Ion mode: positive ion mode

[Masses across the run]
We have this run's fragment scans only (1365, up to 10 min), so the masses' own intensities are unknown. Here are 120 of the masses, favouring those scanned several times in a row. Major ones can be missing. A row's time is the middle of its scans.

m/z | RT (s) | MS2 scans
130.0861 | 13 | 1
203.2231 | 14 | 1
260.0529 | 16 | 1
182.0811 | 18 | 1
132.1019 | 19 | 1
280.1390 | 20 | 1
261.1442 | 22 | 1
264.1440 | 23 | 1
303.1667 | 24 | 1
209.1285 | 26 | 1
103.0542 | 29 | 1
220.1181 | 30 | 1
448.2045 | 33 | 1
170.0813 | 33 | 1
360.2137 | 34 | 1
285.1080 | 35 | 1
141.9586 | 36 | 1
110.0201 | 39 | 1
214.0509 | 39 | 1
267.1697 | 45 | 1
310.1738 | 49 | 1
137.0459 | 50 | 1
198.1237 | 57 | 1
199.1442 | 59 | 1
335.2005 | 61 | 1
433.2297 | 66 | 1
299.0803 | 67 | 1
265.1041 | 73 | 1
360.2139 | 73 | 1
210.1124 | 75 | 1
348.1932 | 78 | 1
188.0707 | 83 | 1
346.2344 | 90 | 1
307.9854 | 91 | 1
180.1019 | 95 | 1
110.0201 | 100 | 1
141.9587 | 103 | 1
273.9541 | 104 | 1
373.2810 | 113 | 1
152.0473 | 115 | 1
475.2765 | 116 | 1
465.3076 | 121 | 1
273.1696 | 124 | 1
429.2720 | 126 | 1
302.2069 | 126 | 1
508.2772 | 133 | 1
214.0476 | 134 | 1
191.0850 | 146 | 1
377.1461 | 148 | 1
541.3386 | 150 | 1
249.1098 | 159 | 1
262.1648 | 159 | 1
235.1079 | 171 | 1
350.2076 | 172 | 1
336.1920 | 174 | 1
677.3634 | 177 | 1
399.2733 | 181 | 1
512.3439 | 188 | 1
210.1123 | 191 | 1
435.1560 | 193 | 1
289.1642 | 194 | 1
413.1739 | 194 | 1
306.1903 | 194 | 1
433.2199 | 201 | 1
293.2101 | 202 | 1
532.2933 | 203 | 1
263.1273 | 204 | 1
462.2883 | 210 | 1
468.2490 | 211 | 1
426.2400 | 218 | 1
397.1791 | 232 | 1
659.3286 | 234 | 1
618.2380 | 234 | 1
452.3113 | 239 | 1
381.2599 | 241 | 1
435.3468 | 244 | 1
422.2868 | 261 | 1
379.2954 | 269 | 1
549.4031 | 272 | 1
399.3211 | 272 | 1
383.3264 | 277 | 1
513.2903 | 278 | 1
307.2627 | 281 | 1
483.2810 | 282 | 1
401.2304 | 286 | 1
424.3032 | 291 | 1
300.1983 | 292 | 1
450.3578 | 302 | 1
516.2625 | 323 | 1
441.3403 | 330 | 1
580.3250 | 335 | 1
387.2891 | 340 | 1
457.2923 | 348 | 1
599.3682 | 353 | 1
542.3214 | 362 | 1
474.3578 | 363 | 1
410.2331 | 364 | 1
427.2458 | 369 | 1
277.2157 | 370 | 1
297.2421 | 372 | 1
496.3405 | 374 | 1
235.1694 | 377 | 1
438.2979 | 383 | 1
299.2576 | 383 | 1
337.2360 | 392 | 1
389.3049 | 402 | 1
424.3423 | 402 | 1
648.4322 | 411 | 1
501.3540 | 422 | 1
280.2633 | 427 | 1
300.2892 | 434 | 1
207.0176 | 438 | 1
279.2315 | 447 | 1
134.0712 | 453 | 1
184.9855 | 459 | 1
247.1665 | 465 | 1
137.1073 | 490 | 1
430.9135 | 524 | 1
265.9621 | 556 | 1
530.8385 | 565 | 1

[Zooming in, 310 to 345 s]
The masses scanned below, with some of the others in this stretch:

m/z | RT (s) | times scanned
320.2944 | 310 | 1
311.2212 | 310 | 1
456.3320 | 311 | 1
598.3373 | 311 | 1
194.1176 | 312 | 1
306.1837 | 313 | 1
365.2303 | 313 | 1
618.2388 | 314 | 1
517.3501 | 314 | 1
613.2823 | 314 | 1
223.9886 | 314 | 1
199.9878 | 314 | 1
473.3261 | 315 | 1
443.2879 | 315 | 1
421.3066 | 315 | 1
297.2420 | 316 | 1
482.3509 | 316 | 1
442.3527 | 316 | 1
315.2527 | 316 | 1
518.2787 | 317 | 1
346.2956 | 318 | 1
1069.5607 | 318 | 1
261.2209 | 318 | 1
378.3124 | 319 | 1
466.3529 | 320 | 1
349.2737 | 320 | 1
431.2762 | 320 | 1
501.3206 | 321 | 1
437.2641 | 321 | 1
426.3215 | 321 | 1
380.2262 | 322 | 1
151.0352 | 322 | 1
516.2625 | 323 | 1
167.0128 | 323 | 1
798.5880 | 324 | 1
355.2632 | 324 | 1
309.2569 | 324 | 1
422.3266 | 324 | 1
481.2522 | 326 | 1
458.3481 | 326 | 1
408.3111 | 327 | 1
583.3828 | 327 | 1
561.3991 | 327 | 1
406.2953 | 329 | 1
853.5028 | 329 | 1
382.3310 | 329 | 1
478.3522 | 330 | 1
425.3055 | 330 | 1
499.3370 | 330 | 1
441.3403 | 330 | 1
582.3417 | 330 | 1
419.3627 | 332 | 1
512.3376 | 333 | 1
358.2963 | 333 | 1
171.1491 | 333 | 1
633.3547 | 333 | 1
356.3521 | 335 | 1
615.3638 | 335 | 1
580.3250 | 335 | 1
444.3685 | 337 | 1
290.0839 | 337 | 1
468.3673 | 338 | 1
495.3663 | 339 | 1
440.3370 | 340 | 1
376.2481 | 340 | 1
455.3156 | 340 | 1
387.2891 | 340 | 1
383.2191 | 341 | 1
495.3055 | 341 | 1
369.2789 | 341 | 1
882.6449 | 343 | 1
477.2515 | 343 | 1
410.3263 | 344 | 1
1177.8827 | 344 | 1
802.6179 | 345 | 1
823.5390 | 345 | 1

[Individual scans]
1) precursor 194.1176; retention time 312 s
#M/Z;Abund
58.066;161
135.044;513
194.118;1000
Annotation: [M]+ of C11H16NO2; best candidate, uncertain: (4-carboxyphenyl)methyl-trimethylazanium, C[N+](C)(C)Cc1ccc(C(=O)O)cc1.
Possible structures for C11H16NO2 [M]+ (probability):
58% (4-carboxyphenyl)methyl-trimethylazanium, C[N+](C)(C)Cc1ccc(C(=O)O)cc1
6% (3-carboxyphenyl)methyl-trimethylazanium, C[N+](C)(C)Cc1cccc(C(=O)O)c1
36% other
Fragment ions:
194.118 precursor
135.044 C8H7O2+ (C3H9N lost)
58.066 C3H8N+

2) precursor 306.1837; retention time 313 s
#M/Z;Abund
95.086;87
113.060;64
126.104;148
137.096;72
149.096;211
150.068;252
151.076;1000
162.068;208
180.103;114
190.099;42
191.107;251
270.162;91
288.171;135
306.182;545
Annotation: Small ions: 149.096 C10H13O+, 95.086 C7H11+.

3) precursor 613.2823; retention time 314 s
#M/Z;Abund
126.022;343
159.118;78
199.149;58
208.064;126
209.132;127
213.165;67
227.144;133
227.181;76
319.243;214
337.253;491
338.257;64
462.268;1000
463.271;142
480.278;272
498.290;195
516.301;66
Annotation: Tentatively 3-Sulfocholyltaurine, CC(CCC(=O)NCCS(=O)(=O)O)C1CCC2C3C(O)CC4CC(OS(=O)(=O)O)CCC4(C)C3CC(O)C12C or a related isomer (C26H45NO10S2, [M+NH4]+). Likely class: Steroids and steroid derivatives.
Possible structures for C26H45NO10S2 [M+NH4]+ (probability):
28% 3-Sulfocholyltaurine, CC(CCC(=O)NCCS(=O)(=O)O)C1CCC2C3C(O)CC4CC(OS(=O)(=O)O)CCC4(C)C3CC(O)C12C
14% CC(CCC(=O)NCCS(=O)(=O)O)C1CCC2C3C(OS(=O)(=O)O)CC4CC(O)CCC4(C)C3CC(O)C12C
3% CC(CCC(=O)NCCS(=O)(=O)O)C1CCC2C3C(O)CC4CC(O)CCC4(C)C3CC(OS(=O)(=O)O)C12C (in silico)
55% other
Fragment ions:
516.301 C26H46NO7S+ (H3NO3S lost)
498.290 C23H48NO6S2+
480.278 C22H42NO10+
462.268 C22H40NO9+
227.181 C17H23+
227.144 C16H19O+
213.165 C16H21+
208.064 C7H14NO4S+
199.149 C15H19+
159.118 C12H15+
126.022 C2H8NO3S+

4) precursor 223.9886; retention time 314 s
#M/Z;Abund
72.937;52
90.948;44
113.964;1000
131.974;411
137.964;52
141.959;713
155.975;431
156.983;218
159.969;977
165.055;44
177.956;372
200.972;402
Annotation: Reads as inorganic or metal-containing ion.

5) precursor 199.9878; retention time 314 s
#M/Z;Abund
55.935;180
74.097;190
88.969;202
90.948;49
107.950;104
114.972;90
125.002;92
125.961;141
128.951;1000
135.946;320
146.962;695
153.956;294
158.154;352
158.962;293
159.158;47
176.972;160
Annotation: Reads as inorganic or metal-containing ion.

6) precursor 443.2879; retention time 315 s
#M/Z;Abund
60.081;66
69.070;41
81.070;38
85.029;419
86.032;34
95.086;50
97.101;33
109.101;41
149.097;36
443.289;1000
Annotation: Ion formula probably C24H40N2NaO4+. Another ion of the same compound would help confirm this.
Fragment ions:
443.289 precursor
149.097 C10H13O+
109.101 C8H13+
97.101 C7H13+
95.086 C7H11+
85.029 C4H5O2+
81.070 C6H9+
69.070 C5H9+
60.081 C3H10N+

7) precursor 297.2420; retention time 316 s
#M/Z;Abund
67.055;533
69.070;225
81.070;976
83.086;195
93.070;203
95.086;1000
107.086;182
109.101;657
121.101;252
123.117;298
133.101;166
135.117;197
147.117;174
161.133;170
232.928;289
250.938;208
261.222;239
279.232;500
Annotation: Tentatively the lipid FA 18:1;O2 (C18H34O4, [M+H-H2O]+).
Fragment ions:
279.232 C18H31O2+ (H2O lost)
261.222 C18H29O+ (2 H2O lost)
161.133 C12H17+
147.117 C11H15+
135.117 C10H15+
133.101 C10H13+
123.117 C9H15+
121.101 C9H13+
109.101 C8H13+
107.086 C8H11+
95.086 C7H11+
93.070 C7H9+
83.086 C6H11+
81.070 C6H9+
69.070 C5H9+
67.055 C5H7+

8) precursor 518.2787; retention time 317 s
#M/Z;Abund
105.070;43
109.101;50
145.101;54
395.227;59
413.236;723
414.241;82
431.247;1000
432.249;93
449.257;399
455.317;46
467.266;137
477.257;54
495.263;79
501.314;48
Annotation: Small ions: 145.101 C11H13+, 109.101 C8H13+.

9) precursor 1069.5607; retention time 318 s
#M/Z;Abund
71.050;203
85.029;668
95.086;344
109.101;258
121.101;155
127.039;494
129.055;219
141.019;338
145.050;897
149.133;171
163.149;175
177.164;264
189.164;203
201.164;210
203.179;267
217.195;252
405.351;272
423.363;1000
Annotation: [M+H]+ of C54H84O21; probably Soyasaponin bg, CC1=C(O)C(=O)CC(OC2CC(C)(C)CC3C4=CCC5C6(C)CCC(OC7OC(C(=O)O)C(O)C(O)C7OC7OC(CO)C(O)C(O)C7OC7OC(C)C(O)C(O)C7O)C(C)(CO)C6CCC5(C)C4(C)CCC23C)O1 or a near isomer.
Possible structures (probability):
21% Soyasaponin bg, CC1=C(O)C(=O)CC(OC2CC(C)(C)CC3C4=CCC5C6(C)CCC(OC7OC(C(=O)O)C(O)C(O)C7OC7OC(CO)C(O)C(O)C7OC7OC(C)C(O)C(O)C7O)C(C)(CO)C6CCC5(C)C4(C)CCC23C)O1 as [M+H]+
3% Primulic acid, CC1OC(OC2C(OC3CCC4(C)C(CCC5(C)C4CC=C4C6CC(C)(C)CCC6(CO)C(O)CC45C)C3(C)C)OC(C(=O)O)C(OC3OC(COC4OC(CO)C(O)C(O)C4O)C(O)C(O)C3O)C2O)C(O)C(O)C1O as [M+H-2H2O]+
76% other
Fragment ions:
423.363 C30H47O+
405.351 C30H45+
217.195 C16H25+
203.179 C15H23+
201.164 C15H21+
189.164 C14H21+
177.164 C13H21+
163.149 C12H19+
149.133 C11H17+
145.050 C6H9O4+
141.019 C6H5O4+
129.055 C6H9O3+
127.039 C6H7O3+
121.101 C9H13+
109.101 C8H13+
95.086 C7H11+
85.029 C4H5O2+
71.050 C4H7O+

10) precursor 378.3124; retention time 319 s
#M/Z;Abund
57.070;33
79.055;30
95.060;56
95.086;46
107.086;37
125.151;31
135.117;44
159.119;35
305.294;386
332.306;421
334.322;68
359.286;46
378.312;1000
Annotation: C22H40N3O2+; most likely C22H39N3O2 as [M+H]+. No structure assigned.
Fragment ions:
378.312 precursor
334.322 C21H40N3+ (CO2 lost)
332.306 C21H38N3+ (CH2O2 lost)
305.294 C20H37N2+ (C2H3NO2 lost)
135.117 C10H15+
107.086 C8H11+
95.086 C7H11+
95.060 C5H7N2+
79.055 C6H7+
57.070 C4H9+

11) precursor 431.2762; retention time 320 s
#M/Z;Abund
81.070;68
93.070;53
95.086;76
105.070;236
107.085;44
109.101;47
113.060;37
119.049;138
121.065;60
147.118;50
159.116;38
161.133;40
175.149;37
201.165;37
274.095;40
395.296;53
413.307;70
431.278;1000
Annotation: Ion formula probably C24H40NaO5+.
Fragment ions:
431.278 precursor
201.165 C15H21+
175.149 C13H19+
161.133 C12H17+
159.116 C12H15+
147.118 C11H15+
121.065 C8H9O+
119.049 C8H7O+
113.060 C6H9O2+
109.101 C8H13+
107.085 C8H11+
105.070 C8H9+
95.086 C7H11+
93.070 C7H9+
81.070 C6H9+

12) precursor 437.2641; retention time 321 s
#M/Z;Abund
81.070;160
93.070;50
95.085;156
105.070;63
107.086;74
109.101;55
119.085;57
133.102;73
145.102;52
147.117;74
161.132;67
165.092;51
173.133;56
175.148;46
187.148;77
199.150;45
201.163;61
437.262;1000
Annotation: Small ions: 173.133 C13H17+, 161.132 C12H17+, 147.117 C11H15+, 145.102 C11H13+, 133.102 C10H13+, 119.085 C9H11+, 109.101 C8H13+, 107.086 C8H11+, 105.070 C8H9+, 95.085 C7H11+, 93.070 C7H9+, 81.070 C6H9+. Candidate ion formulas, none certain: C23H37N2O6+ 0.48.

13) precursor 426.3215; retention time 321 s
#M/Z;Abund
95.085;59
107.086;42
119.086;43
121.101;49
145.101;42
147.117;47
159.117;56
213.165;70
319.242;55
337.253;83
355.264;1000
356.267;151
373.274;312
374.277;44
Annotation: Level 2: cholic acid | C24H40O5 | [M+NH4]+ | C1(O)CC2CC(O)CCC2(C)C2CC(O)C3(C)C(C(C)CCC(=O)O)CCC3C12. Compound class: Steroids and steroid derivatives.
Fragment ions:
373.274 C24H37O3+ (2 H2O + NH3 lost)
355.264 C24H35O2+
337.253 C24H33O+
213.165 C16H21+
159.117 C12H15+
147.117 C11H15+
145.101 C11H13+
121.101 C9H13+
119.086 C9H11+
107.086 C8H11+
95.085 C7H11+

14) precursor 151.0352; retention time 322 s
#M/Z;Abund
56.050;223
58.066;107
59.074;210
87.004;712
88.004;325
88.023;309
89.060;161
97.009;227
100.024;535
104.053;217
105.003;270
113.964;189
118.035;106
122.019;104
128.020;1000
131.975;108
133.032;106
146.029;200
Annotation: Reads as magnesium adduct ion (MgC5H7N2O2+).

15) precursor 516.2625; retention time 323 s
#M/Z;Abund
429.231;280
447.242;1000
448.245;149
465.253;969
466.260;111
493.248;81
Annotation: Candidate ion formulas, none certain: C25H42NO8S+ 0.44.

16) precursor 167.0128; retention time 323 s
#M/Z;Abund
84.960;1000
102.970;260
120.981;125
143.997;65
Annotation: Reads as inorganic or metal-containing ion.

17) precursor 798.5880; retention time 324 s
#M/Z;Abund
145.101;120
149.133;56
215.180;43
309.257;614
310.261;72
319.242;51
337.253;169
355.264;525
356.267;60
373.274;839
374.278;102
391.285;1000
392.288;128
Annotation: [2M+NH4]+ of C24H38O4; probably 12-Ketolithocholic acid, CC(CCC(=O)O)C1CCC2C3CCC4CC(O)CCC4(C)C3CC(=O)C12C or a near isomer. Likely class: Steroids and steroid derivatives. Another ion of the same compound would help confirm this.
Fragment ions:
391.285 C24H39O4+
373.274 C24H37O3+
355.264 C24H35O2+
337.253 C24H33O+
319.242 C24H31+
309.257 C23H33+
215.180 C16H23+
149.133 C11H17+
145.101 C11H13+

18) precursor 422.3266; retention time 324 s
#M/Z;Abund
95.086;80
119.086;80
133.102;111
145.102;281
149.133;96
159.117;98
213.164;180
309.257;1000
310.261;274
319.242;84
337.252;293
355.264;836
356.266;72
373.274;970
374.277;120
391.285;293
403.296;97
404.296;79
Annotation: [M+NH4]+ of C25H40O4; probably methyl (3alpha)-3-hydroxy-12-oxocholan-24-oate, COC(=O)CCC(C)C1CCC2C3CCC4CC(O)CCC4(C)C3CC(=O)C12C or a near isomer. Likely class: Steroids and steroid derivatives.
Possible structures for C25H40O4 [M+NH4]+ (probability):
19% methyl (3alpha)-3-hydroxy-12-oxocholan-24-oate, COC(=O)CCC(C)C1CCC2C3CCC4CC(O)CCC4(C)C3CC(=O)C12C
7% COC(=O)CCC(C)C1CCC2C3CCC4CCCCC4(C)C3C(O)C(=O)C12C
5% COC1CCC2(C)C(CCC3C2CC(=O)C2(C)C(C(C)CCC(=O)O)CCC32)C1
69% other
Fragment ions:
391.285 C24H39O4+ (CH5N lost)
373.274 C24H37O3+
355.264 C24H35O2+
337.252 C24H33O+
319.242 C24H31+
309.257 C23H33+
213.164 C16H21+
159.117 C12H15+
149.133 C11H17+
145.102 C11H13+
133.102 C10H13+
119.086 C9H11+
95.086 C7H11+

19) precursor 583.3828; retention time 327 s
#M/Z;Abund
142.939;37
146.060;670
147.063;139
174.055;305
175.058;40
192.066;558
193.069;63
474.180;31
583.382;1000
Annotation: Ion formula C30H56NaO9+; adduct and structure open. Another ion of the same compound would help confirm this. Some main peaks are unassigned, so the spectrum may be mixed.

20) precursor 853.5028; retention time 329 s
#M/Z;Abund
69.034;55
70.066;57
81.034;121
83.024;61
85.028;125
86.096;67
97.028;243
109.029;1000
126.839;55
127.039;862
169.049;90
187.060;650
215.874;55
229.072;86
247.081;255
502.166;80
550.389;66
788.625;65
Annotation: Small ions: 109.029 C6H5O2+, 86.096 C5H12N+, 85.028 C4H5O2+, 83.024 C3H3N2O+, 81.034 C5H5O+, 70.066 C4H8N+, 69.034 C4H5O+.

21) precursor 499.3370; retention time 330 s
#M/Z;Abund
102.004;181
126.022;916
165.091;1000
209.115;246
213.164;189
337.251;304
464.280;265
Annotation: C29H48NaO5+; most likely C29H48O5 as [M+Na]+. No structure assigned. A better scan would help confirm this.
Fragment ions:
337.251 C22H34NaO+
213.164 C16H21+
209.115 C10H18NaO3+
165.091 C10H13O2+

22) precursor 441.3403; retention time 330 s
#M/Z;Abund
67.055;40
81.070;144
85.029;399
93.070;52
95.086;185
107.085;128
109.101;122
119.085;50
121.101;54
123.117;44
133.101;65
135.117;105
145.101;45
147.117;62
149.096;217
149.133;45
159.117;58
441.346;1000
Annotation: Ion formula probably C25H46NO5+. The selected precursor is its M+1 isotope peak.

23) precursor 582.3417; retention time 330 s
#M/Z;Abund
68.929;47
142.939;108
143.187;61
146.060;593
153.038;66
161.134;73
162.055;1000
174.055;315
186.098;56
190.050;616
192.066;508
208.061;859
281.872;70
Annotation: Ion formula C34H48NO7+; adduct and structure open. Likely class: Steroids and steroid derivatives. A better scan would help confirm this.
Fragment ions:
208.061 C10H10NO4+
192.066 C10H10NO3+
190.050 C10H8NO3+
174.055 C10H8NO2+
162.055 C9H8NO2+
146.060 C9H8NO+

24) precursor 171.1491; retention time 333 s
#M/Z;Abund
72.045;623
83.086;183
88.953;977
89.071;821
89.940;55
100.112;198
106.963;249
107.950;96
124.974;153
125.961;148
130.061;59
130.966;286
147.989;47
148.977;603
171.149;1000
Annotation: C9H19N2O+; most likely C9H18N2O as [M+H]+. No structure assigned.

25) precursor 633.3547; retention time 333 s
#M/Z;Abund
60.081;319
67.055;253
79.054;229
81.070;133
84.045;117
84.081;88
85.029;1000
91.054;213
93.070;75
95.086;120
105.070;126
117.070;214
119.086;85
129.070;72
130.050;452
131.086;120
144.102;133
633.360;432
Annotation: Small ions: 144.102 C7H14NO2+, 131.086 C10H11+, 130.050 C5H8NO3+, 129.070 C10H9+, 119.086 C9H11+, 117.070 C9H9+, 105.070 C8H9+, 95.086 C7H11+, 93.070 C7H9+, 91.054 C7H7+, 85.029 C4H5O2+, 84.081 C5H10N+, 84.045 C4H6NO+, 81.070 C6H9+, 79.054 C6H7+, 67.055 C5H7+, 60.081 C3H10N+.

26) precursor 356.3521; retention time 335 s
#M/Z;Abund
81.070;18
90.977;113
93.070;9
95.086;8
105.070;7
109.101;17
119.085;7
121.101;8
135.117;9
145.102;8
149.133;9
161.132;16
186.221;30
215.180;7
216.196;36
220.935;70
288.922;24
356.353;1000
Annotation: C22H46NO2+; most likely C22H46NO2 as [M]+. No structure assigned.

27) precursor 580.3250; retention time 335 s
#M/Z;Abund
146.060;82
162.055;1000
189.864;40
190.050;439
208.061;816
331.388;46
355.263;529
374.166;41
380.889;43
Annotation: Candidate ion formulas, none certain: C27H51NO10P+ 0.50; C34H46NO7+ 0.09; C32H47NNaO7+ 0.09.

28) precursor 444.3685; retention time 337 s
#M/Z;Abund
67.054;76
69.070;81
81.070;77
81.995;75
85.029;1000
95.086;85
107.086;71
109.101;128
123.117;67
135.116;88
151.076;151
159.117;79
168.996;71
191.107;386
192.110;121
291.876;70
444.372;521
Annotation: Candidate ion formulas, none certain: C25H50NO5+ 0.89. Assuming C25H50NO5+: fragment formulas: 191.107 C12H15O2+, 159.117 C12H15+, 151.076 C9H11O2+, 135.116 C10H15+, 123.117 C9H15+, 109.101 C8H13+, 107.086 C8H11+, 95.086 C7H11+, 85.029 C4H5O2+, 81.070 C6H9+, 69.070 C5H9+, 67.054 C5H7+.

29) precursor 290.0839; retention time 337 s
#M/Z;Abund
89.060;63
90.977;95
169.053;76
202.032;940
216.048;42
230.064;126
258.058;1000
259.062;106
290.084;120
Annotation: C15H16NO3S+; most likely C15H15NO3S as [M+H]+. No structure assigned.
Fragment ions:
290.084 precursor
258.058 C14H12NO2S+ (CH4O lost)
230.064 C13H12NOS+ (C2H4O2 lost)
216.048 C12H10NOS+ (C3H6O2 lost)
202.032 C11H8NOS+ (C4H8O2 lost)

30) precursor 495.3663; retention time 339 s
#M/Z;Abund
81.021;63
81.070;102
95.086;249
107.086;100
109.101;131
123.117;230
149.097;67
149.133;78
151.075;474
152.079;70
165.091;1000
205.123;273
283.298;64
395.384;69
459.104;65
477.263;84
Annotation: Small ions: 149.133 C11H17+, 149.097 C10H13O+, 123.117 C9H15+, 109.101 C8H13+, 107.086 C8H11+, 95.086 C7H11+, 81.070 C6H9+.

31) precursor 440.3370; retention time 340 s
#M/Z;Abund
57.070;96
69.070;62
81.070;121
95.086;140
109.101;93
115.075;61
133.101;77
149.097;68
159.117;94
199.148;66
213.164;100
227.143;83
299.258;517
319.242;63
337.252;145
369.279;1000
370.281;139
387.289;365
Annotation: [M+NH4]+ of C25H42O5; probably Cholic Acid, Methyl Ester, COC(=O)CCC(C)C1CCC2C3C(O)CC4CC(O)CCC4(C)C3CC(O)C12C or a near isomer. Likely class: Steroids and steroid derivatives.
Possible structures for C25H42O5 [M+NH4]+ (probability):
27% Cholic Acid, Methyl Ester, COC(=O)CCC(C)C1CCC2C3C(O)CC4CC(O)CCC4(C)C3CC(O)C12C
6% CC(CC(C)C1CCC2C3C(O)CC4CC(O)CCC4(C)C3CC(O)C12C)C(=O)O
3% COC(=O)CCC(C)C1CC(O)C2C3C(O)CC4CC(O)CCC4(C)C3CCC12C
64% other
Fragment ions:
387.289 C25H39O3+ (2 H2O + NH3 lost)
369.279 C25H37O2+
337.252 C24H33O+
299.258 C18H35O3+
227.143 C16H19O+
213.164 C16H21+
199.148 C15H19+
159.117 C12H15+
149.097 C10H13O+
133.101 C10H13+
115.075 C6H11O2+
109.101 C8H13+
95.086 C7H11+
81.070 C6H9+
69.070 C5H9+
57.070 C4H9+

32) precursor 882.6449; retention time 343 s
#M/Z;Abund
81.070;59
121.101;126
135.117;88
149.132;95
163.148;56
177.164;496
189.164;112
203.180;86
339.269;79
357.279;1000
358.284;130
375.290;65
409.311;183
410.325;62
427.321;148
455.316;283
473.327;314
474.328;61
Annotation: Ion formula probably C53H88NO9+.
Fragment ions:
473.327 C29H45O5+
455.316 C29H43O4+
427.321 C28H43O3+
410.325 C24H44NO4+
409.311 C28H41O2+
375.290 C24H39O3+
357.279 C24H37O2+
339.269 C24H35O+
203.180 C15H23+
189.164 C14H21+
177.164 C13H21+
163.148 C12H19+
149.132 C11H17+
135.117 C10H15+
121.101 C9H13+
81.070 C6H9+

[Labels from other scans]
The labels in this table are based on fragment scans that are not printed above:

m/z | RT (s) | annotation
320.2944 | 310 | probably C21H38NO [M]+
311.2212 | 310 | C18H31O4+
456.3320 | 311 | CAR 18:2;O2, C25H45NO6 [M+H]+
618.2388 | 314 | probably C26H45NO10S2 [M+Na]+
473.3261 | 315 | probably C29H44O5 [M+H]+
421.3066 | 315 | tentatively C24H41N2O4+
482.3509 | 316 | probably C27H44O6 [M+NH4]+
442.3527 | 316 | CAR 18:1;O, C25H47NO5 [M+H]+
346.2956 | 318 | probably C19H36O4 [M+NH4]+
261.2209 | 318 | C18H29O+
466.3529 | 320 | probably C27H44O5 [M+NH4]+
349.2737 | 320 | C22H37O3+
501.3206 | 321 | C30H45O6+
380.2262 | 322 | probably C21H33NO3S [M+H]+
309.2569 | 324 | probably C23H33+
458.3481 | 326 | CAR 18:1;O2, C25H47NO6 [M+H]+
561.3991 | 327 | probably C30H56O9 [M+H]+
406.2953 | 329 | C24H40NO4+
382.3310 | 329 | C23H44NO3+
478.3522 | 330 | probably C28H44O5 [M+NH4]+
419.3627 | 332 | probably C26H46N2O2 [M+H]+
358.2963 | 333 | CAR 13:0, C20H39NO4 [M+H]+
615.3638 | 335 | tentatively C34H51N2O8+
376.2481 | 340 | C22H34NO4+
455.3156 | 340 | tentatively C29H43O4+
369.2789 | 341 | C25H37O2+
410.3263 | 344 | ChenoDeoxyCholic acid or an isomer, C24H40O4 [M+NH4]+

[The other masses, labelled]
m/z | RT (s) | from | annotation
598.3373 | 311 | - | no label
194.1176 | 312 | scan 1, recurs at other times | tentatively (4-carboxyphenyl)methyl-trimethylazanium, C11H16NO2 [M]+, usually a lab contaminant (perhaps background, or a peak's tail)
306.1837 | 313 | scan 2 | no label
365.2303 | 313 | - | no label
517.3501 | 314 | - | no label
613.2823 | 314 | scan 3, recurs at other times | tentatively 3-Sulfocholyltaurine or an isomer, C26H45NO10S2 [M+NH4]+ (perhaps background, or a peak's tail)
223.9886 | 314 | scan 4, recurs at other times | probably an inorganic or metal-containing ion (perhaps background, or a peak's tail)
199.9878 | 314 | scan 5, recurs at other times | probably an inorganic or metal-containing ion (perhaps background, or a peak's tail)
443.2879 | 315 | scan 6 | tentatively C24H40N2NaO4+
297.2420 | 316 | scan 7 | tentatively FA 18:1;O2, C18H34O4 [M+H-H2O]+
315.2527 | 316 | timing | probably [M+H]+ of the molecule that gives 297.2420 (tentatively FA 18:1;O2)
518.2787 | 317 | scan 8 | no label
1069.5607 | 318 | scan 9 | likely Soyasaponin bg or an isomer, C54H84O21 [M+H]+
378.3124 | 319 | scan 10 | probably C22H39N3O2 [M+H]+
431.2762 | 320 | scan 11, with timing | probably [M+Na]+ of the molecule that gives 426.3215 (putatively cholic acid)
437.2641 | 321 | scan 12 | no label
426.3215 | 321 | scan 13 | putatively cholic acid, C24H40O5 [M+NH4]+
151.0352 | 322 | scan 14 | probably a magnesium adduct ion
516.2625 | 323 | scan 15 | no label
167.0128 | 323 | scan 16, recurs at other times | probably an inorganic or metal-containing ion (perhaps background, or a peak's tail)
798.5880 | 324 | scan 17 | likely 12-Ketolithocholic acid or an isomer, C24H38O4 [2M+NH4]+
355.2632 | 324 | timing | probably [M+H-2H2O]+ of the molecule that gives 798.5880 (likely 12-Ketolithocholic acid or an isomer)
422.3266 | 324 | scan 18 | likely methyl (3alpha)-3-hydroxy-12-oxocholan-24-oate or an isomer, C25H40O4 [M+NH4]+
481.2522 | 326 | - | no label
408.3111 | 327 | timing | probably [M+NH4]+ of the molecule that gives 798.5880 (likely 12-Ketolithocholic acid or an isomer)
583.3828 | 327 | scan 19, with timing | probably [M+Na]+ of the molecule that gives 561.3991 (C30H56O9)
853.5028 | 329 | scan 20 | no label
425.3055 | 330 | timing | probably [M+H-2H2O]+ of the molecule that gives 478.3522 (C28H44O5)
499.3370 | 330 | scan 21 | probably C29H48O5 [M+Na]+
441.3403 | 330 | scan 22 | perhaps an isotope peak of C25H46NO5+
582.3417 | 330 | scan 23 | probably C34H48NO7+
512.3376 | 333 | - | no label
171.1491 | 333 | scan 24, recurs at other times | probably C9H18N2O [M+H]+ (perhaps background, or a peak's tail)
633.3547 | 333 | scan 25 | no label
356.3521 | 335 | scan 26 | probably C22H46NO2 [M]+
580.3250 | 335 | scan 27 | no label
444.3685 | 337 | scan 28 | no label
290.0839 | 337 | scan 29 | probably C15H15NO3S [M+H]+
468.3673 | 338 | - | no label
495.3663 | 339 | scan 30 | no label
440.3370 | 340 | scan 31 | likely Cholic Acid, Methyl Ester or an isomer, C25H42O5 [M+NH4]+
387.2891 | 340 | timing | probably [M+H-2H2O]+ of the molecule that gives 440.3370 (likely Cholic Acid, Methyl Ester or an isomer)
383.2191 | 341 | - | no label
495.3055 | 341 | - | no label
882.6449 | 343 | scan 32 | tentatively C53H88NO9+
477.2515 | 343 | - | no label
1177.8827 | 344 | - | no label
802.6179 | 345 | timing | probably [2M+NH4]+ of the molecule that gives 410.3263 (ChenoDeoxyCholic acid or an isomer)
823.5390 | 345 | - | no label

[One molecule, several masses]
- At 316 s, 2 masses probably come from one molecule, tentatively FA 18:1;O2 (C18H34O4): 297.2420 [M+H-H2O]+ and 315.2527 [M+H]+.
- At 321 s, 2 masses probably come from one molecule, putatively cholic acid (C24H40O5): 426.3215 [M+NH4]+ and 431.2762 [M+Na]+.
- At 324 s, 3 masses probably come from one molecule, likely 12-Ketolithocholic acid or an isomer (C24H38O4): 798.5880 [2M+NH4]+, 408.3111 [M+NH4]+ and 355.2632 [M+H-2H2O]+.
- At 327 s, 2 masses probably come from one molecule, C30H56O9: 561.3991 [M+H]+ and 583.3828 [M+Na]+.
- At 330 s, 2 masses probably come from one molecule, C28H44O5: 478.3522 [M+NH4]+ and 425.3055 [M+H-2H2O]+.
- At 340 s, 2 masses probably come from one molecule, likely Cholic Acid, Methyl Ester or an isomer (C25H42O5): 440.3370 [M+NH4]+ and 387.2891 [M+H-2H2O]+.
- At 344 s, 2 masses probably come from one molecule, ChenoDeoxyCholic acid or an isomer (C24H40O4): 410.3263 [M+NH4]+ and 802.6179 [2M+NH4]+.